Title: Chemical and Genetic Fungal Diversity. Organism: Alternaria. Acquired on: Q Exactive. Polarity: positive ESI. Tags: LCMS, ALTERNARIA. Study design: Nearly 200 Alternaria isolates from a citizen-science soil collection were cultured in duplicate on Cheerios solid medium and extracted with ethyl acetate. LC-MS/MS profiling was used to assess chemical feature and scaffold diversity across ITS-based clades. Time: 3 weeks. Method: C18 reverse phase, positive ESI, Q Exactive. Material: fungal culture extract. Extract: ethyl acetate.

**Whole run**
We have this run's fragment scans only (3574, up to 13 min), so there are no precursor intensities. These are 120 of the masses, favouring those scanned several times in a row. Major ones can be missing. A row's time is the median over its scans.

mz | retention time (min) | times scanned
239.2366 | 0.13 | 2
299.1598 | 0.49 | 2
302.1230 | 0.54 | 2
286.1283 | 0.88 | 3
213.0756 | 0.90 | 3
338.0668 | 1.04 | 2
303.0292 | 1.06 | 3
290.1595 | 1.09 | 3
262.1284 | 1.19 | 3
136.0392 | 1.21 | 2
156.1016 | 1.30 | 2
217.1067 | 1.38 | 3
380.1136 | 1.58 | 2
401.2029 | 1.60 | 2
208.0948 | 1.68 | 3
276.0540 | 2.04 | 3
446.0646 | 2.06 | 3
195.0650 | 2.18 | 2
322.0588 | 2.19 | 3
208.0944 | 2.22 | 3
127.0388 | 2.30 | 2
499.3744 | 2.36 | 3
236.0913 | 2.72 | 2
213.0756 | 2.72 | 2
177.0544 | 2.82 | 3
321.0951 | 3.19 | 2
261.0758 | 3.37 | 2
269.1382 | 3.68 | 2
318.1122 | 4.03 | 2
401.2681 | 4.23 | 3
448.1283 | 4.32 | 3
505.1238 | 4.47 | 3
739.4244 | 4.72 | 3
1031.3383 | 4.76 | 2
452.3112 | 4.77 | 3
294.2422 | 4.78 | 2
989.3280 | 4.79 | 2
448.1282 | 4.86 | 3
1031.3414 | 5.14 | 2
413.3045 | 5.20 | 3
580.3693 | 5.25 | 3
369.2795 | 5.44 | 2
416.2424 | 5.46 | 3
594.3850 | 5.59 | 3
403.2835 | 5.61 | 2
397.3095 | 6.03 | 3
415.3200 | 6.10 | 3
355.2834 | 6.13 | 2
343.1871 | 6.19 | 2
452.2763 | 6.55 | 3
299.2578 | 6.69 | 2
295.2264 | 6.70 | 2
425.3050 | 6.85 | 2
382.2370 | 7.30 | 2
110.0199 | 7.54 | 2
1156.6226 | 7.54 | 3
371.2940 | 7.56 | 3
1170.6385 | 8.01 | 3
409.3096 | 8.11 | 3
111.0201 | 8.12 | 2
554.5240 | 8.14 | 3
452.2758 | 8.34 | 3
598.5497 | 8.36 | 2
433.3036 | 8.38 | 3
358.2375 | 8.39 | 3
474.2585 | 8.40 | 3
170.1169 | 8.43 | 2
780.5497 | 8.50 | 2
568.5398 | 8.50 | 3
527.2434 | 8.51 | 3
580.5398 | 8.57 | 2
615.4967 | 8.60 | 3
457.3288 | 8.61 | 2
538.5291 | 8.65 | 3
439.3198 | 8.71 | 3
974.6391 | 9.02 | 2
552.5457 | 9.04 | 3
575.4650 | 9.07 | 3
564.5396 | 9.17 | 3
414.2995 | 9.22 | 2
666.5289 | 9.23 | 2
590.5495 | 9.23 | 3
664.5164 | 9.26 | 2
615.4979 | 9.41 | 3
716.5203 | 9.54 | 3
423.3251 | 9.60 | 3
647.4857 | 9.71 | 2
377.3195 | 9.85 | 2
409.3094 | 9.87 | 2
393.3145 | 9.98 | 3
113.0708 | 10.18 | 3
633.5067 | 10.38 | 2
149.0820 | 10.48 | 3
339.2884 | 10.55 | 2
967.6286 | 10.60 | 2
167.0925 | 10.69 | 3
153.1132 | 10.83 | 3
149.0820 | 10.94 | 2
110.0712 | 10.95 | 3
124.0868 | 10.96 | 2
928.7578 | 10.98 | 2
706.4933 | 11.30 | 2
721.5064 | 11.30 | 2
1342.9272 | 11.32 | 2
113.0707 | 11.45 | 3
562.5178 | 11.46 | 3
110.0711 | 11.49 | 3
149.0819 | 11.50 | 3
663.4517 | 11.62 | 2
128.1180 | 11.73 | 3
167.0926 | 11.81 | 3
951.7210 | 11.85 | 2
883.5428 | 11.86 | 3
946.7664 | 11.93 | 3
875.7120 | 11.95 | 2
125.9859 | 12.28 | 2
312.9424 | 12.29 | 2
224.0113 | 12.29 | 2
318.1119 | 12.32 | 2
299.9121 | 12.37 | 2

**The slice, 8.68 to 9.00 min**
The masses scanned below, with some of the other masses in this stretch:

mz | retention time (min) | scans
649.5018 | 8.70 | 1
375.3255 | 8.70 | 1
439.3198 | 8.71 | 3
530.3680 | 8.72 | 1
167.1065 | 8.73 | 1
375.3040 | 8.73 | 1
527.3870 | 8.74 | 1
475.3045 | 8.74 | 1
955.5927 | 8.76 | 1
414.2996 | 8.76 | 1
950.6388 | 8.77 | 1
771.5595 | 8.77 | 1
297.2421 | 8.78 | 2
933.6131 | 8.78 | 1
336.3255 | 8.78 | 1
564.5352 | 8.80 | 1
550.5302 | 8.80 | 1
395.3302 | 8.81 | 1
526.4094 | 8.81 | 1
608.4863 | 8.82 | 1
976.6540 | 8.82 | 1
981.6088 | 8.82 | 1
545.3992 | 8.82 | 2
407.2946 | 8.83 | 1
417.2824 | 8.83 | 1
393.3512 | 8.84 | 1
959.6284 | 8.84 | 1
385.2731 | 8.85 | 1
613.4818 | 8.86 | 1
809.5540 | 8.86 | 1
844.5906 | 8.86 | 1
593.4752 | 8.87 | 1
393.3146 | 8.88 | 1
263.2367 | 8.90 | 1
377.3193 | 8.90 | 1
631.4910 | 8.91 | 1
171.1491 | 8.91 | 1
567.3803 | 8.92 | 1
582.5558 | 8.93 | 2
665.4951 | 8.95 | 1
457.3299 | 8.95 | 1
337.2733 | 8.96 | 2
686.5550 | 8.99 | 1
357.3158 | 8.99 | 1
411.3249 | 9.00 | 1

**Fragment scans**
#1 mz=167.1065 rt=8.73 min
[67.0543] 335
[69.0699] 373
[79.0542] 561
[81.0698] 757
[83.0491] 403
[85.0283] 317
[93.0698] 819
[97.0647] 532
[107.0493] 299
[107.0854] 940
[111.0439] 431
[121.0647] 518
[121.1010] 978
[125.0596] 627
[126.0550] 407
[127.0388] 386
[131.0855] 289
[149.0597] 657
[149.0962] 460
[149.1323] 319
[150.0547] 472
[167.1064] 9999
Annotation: The ion is C10H15O2+. Estimated probability 1.00.

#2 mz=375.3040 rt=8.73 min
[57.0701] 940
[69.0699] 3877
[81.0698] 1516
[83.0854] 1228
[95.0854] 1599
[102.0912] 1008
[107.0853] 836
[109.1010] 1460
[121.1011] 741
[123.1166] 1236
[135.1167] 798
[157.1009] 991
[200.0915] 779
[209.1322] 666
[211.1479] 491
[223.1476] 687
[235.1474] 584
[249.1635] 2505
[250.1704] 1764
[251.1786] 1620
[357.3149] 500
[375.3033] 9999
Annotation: Fragment formulas: 251.1786 C19H23+, 249.1635 C19H21+, 95.0854 C7H11+, 69.0699 C5H9+. The ion is C28H39+. Estimated probability 1.00.

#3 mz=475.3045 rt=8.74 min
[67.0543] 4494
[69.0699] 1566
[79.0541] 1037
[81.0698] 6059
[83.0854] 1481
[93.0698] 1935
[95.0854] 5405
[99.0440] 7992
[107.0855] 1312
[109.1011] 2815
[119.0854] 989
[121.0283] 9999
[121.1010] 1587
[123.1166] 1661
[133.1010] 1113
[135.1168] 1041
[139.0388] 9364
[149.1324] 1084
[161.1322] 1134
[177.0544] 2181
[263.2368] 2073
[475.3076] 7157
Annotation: Tentative composition C28H43O6+. Estimated probability 0.78.

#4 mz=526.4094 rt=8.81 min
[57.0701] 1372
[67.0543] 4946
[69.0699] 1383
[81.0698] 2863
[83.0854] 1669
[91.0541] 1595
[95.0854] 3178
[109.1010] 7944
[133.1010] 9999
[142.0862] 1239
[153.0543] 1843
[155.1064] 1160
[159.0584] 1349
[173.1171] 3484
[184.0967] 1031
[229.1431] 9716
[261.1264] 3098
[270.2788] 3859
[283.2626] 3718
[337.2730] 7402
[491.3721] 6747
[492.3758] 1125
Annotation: Peaks explained: 337.2730 C21H37O3+, 229.1431 C12H21O4+, 133.1010 C10H13+, 109.1010 C8H13+. The ion is C30H56NO6+. Estimated probability 0.99.

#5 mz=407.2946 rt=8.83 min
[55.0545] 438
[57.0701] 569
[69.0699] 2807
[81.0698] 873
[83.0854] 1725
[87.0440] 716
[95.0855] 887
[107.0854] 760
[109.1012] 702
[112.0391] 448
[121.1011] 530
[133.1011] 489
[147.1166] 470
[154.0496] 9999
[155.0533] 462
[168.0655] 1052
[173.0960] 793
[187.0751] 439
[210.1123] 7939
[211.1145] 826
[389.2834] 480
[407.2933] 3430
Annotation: C28H39O2+; most likely C28H38O2 as [M+H]+. No structure assigned. Much of the strong signal is not assigned to this ion.

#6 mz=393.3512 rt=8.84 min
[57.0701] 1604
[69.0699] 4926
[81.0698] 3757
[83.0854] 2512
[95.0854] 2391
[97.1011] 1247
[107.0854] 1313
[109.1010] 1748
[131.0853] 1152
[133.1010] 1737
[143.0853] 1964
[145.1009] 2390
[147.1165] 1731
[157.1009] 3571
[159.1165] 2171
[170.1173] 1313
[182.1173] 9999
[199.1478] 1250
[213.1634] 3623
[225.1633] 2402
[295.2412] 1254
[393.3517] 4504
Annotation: Tentative composition C29H45+. Estimated probability 0.77.

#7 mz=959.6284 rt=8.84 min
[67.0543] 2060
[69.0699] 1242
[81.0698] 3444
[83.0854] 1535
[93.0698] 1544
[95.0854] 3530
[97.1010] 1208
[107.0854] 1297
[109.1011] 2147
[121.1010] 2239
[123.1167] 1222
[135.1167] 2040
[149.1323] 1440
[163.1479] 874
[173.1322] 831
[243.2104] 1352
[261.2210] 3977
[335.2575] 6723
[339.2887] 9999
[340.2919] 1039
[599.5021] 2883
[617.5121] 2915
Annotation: Small ions: 135.1167 C10H15+, 109.1011 C8H13+, 95.0854 C7H11+, 81.0698 C6H9+, 67.0543 C5H7+. No confident formula. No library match.

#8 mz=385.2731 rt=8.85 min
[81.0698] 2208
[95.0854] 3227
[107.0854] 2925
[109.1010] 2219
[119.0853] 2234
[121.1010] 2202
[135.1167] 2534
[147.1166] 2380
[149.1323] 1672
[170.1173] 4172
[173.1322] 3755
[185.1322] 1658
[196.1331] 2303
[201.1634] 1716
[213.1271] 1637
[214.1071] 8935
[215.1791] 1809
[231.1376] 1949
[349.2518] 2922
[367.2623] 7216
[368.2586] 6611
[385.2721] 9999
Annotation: Losses from the precursor: H2O to 367.2623, 2 H2O to 349.2518. Assigned ions: 367.2623 C25H35O2+, 173.1322 C13H17+, 95.0854 C7H11+. The ion is C25H37O3+. Estimated probability 0.93.

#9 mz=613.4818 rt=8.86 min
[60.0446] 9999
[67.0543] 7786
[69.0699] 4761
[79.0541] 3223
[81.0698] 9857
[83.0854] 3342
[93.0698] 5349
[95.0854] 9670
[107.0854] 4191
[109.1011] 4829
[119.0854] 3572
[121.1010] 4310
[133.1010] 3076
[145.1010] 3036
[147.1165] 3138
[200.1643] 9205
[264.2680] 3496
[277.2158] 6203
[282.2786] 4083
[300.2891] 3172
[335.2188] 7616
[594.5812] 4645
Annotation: The ion is C39H65O5+. Estimated probability 0.95.

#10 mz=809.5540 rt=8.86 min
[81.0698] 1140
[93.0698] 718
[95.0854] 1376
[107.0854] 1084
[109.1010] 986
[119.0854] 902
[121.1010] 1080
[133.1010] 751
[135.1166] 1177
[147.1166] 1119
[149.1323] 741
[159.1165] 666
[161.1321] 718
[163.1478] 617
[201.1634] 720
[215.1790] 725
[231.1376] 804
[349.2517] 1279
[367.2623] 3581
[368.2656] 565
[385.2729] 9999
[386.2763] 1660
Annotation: Small ions: 147.1166 C11H15+, 135.1166 C10H15+, 107.0854 C8H11+, 95.0854 C7H11+, 81.0698 C6H9+. No confident formula. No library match.

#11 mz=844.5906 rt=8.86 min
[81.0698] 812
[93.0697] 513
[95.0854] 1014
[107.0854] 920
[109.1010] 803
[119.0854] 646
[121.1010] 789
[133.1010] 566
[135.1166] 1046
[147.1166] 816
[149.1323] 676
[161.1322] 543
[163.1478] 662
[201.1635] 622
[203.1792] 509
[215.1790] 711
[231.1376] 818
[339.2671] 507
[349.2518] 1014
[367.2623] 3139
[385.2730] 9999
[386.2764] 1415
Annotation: Tentative composition C46H89KNNaO6P+. Another ion of the same compound would help confirm this. Estimated probability 0.57.

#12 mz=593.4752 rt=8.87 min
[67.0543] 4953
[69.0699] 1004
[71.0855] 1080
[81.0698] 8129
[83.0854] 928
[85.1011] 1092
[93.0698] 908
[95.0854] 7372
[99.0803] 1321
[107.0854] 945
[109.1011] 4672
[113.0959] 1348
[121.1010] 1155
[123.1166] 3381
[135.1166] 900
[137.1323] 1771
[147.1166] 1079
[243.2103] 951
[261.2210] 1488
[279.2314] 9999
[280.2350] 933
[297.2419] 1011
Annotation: Fragments: 279.2314 C18H31O2+, 95.0854 C7H11+, 81.0698 C6H9+. The ion is C36H65O6+. Estimated probability 0.99.

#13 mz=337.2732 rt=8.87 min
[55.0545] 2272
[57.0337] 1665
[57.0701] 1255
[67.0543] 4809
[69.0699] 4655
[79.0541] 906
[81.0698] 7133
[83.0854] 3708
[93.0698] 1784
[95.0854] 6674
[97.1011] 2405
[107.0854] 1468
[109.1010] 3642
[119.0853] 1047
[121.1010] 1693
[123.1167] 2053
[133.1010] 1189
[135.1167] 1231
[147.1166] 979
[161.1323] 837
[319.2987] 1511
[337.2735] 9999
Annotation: Fragment formulas: 95.0854 C7H11+, 81.0698 C6H9+, 67.0543 C5H7+. Tentatively the lipid MG 18:2 (C21H38O4, [M+H-H2O]+). Estimated probability 0.70.

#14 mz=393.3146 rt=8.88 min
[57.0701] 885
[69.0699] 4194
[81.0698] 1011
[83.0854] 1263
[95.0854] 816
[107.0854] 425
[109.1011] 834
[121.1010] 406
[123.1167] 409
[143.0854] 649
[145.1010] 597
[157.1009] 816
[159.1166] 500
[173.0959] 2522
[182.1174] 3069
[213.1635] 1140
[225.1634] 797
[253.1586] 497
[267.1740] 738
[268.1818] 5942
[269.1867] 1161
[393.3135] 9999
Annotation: Assigned ions: 213.1635 C16H21+, 173.0959 C12H13O+, 83.0854 C6H11+, 69.0699 C5H9+. Tentatively Ergosta-4,6,8(14),22-tetraen-3-one, CC(C)C(C)C=CC(C)C1CCC2=C3C=CC4=CC(=O)CCC4(C)C3CCC21C (C28H40O, [M+H]+). Estimated probability 0.64.
Ranked candidates for C28H40O [M+H]+:
Ergosta-4,6,8(14),22-tetraen-3-one, CC(C)C(C)C=CC(C)C1CCC2=C3C=CC4=CC(=O)CCC4(C)C3CCC21C, p=0.64
something else, p=0.36

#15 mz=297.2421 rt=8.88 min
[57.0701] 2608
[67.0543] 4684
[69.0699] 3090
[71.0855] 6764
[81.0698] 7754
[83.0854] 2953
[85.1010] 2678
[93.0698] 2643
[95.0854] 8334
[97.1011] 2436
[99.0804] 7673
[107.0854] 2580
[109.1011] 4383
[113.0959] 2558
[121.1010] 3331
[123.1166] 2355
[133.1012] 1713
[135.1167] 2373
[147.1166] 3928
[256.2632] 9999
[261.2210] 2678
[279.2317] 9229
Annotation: Losses from the precursor: H2O to 279.2317, 2 H2O to 261.2210. Peaks explained: 279.2317 C18H31O2+, 95.0854 C7H11+. The ion is C18H33O3+. Estimated probability 1.00.

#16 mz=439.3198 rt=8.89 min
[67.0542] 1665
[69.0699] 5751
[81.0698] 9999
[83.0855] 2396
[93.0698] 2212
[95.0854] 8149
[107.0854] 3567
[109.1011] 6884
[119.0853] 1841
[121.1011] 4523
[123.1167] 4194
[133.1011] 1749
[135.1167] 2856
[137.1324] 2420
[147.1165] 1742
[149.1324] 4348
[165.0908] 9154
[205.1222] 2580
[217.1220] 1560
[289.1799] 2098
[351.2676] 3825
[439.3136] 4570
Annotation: The ion is C29H43O3+. Estimated probability 1.00.

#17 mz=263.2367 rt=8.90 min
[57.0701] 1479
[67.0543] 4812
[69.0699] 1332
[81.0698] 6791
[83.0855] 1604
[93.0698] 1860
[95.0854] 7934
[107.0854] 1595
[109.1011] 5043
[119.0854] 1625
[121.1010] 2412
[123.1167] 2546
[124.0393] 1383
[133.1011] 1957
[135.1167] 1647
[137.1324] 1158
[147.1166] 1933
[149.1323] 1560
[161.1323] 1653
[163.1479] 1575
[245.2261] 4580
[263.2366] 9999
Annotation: Losses from the precursor: H2O to 245.2261. The ion is C18H31O+. Estimated probability 1.00.

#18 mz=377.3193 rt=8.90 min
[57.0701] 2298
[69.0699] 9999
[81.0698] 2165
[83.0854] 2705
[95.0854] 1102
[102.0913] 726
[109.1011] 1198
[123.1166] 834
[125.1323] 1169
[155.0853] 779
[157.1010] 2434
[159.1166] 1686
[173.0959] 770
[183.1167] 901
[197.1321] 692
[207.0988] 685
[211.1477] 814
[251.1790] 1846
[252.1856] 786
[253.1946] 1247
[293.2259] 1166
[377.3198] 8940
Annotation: The ion is C28H41+. Estimated probability 1.00.

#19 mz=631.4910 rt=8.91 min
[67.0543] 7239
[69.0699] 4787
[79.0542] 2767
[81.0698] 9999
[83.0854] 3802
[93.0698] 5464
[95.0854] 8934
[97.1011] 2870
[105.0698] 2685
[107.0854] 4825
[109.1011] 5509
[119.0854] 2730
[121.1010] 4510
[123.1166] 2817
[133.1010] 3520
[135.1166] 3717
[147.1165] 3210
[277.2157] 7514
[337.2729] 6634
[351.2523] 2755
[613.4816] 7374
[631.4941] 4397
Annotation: Losses from the precursor: H2O to 613.4816. Assigned ions: 613.4816 C39H65O5+, 337.2729 C21H37O3+, 277.2157 C18H29O2+, 95.0854 C7H11+, 81.0698 C6H9+, 67.0543 C5H7+. Tentative composition C39H67O6+.

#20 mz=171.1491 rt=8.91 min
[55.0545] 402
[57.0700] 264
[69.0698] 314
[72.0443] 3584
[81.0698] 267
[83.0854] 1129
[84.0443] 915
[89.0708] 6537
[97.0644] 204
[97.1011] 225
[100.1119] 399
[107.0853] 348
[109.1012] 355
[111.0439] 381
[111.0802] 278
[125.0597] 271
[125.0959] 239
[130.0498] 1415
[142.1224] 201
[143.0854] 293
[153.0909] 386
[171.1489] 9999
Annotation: C9H19N2O+; most likely C9H18N2O as [M+H]+. No structure assigned. Estimated probability 0.94.
Ranked candidates for C9H18N2O [M+H]+:
3-Cyclohexyl-1,1-dimethylurea, CN(C)C(=O)NC1CCCCC1, p=0.14
something else, p=0.86

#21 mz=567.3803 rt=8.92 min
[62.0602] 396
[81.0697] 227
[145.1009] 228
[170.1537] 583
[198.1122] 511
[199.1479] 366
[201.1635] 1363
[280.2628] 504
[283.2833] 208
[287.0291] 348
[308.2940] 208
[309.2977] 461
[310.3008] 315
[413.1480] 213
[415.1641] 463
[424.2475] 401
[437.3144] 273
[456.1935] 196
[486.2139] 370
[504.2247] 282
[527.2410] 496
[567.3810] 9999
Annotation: C29H56N2NaO5S+; most likely C29H56N2O5S as [M+Na]+. No structure assigned. Another ion of the same compound would help confirm this. Estimated probability 0.81.

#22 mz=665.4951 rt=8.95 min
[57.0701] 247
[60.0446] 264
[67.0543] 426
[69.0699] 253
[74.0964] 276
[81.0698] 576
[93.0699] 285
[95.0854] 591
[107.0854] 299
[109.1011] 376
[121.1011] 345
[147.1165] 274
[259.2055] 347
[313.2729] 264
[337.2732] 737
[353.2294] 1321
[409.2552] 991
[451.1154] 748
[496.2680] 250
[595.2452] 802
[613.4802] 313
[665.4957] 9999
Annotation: Tentative composition C37H70NaO8+.

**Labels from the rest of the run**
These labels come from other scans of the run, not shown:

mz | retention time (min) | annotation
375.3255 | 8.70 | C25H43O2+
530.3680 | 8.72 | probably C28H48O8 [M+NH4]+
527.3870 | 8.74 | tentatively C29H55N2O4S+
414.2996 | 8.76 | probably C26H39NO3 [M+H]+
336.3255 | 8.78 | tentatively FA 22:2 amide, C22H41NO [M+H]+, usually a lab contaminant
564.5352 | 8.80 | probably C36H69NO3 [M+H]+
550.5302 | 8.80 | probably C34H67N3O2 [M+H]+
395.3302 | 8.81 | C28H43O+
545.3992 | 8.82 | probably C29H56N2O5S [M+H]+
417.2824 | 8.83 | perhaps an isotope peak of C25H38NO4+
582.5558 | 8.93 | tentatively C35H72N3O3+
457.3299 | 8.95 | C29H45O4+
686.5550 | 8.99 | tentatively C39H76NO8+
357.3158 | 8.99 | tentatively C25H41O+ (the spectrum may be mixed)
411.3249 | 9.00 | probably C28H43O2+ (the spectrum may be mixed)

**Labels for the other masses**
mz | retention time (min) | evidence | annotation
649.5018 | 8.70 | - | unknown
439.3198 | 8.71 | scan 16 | C29H43O3+
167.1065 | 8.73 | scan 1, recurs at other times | C10H15O2+ (perhaps background, or a peak's tail)
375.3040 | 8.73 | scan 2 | C28H39+
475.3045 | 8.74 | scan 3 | tentatively C28H43O6+
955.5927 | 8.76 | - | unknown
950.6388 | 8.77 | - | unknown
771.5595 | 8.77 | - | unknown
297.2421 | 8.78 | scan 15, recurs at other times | C18H33O3+ (perhaps background, or a peak's tail)
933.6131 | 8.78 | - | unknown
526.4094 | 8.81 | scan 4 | C30H56NO6+
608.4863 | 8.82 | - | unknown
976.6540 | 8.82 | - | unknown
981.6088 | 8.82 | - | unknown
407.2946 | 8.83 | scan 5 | probably C28H38O2 [M+H]+ (the spectrum may be mixed)
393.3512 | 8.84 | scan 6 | tentatively C29H45+
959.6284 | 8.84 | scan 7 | unknown
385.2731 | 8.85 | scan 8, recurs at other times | C25H37O3+ (perhaps background, or a peak's tail)
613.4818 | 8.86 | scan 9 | C39H65O5+
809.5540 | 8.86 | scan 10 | unknown
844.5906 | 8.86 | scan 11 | tentatively C46H89KNNaO6P+
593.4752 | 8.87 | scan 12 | C36H65O6+
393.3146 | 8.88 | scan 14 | tentatively Ergosta-4,6,8(14),22-tetraen-3-one, C28H40O [M+H]+
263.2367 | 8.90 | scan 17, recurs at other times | C18H31O+ (perhaps background, or a peak's tail)
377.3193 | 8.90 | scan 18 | C28H41+
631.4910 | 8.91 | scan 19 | tentatively C39H67O6+
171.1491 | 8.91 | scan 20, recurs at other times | probably C9H18N2O [M+H]+ (perhaps background, or a peak's tail)
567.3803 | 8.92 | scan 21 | probably C29H56N2O5S [M+Na]+
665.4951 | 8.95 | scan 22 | tentatively C37H70NaO8+
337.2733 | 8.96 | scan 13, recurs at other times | tentatively MG 18:2, C21H38O4 [M+H-H2O]+ (perhaps background, or a peak's tail)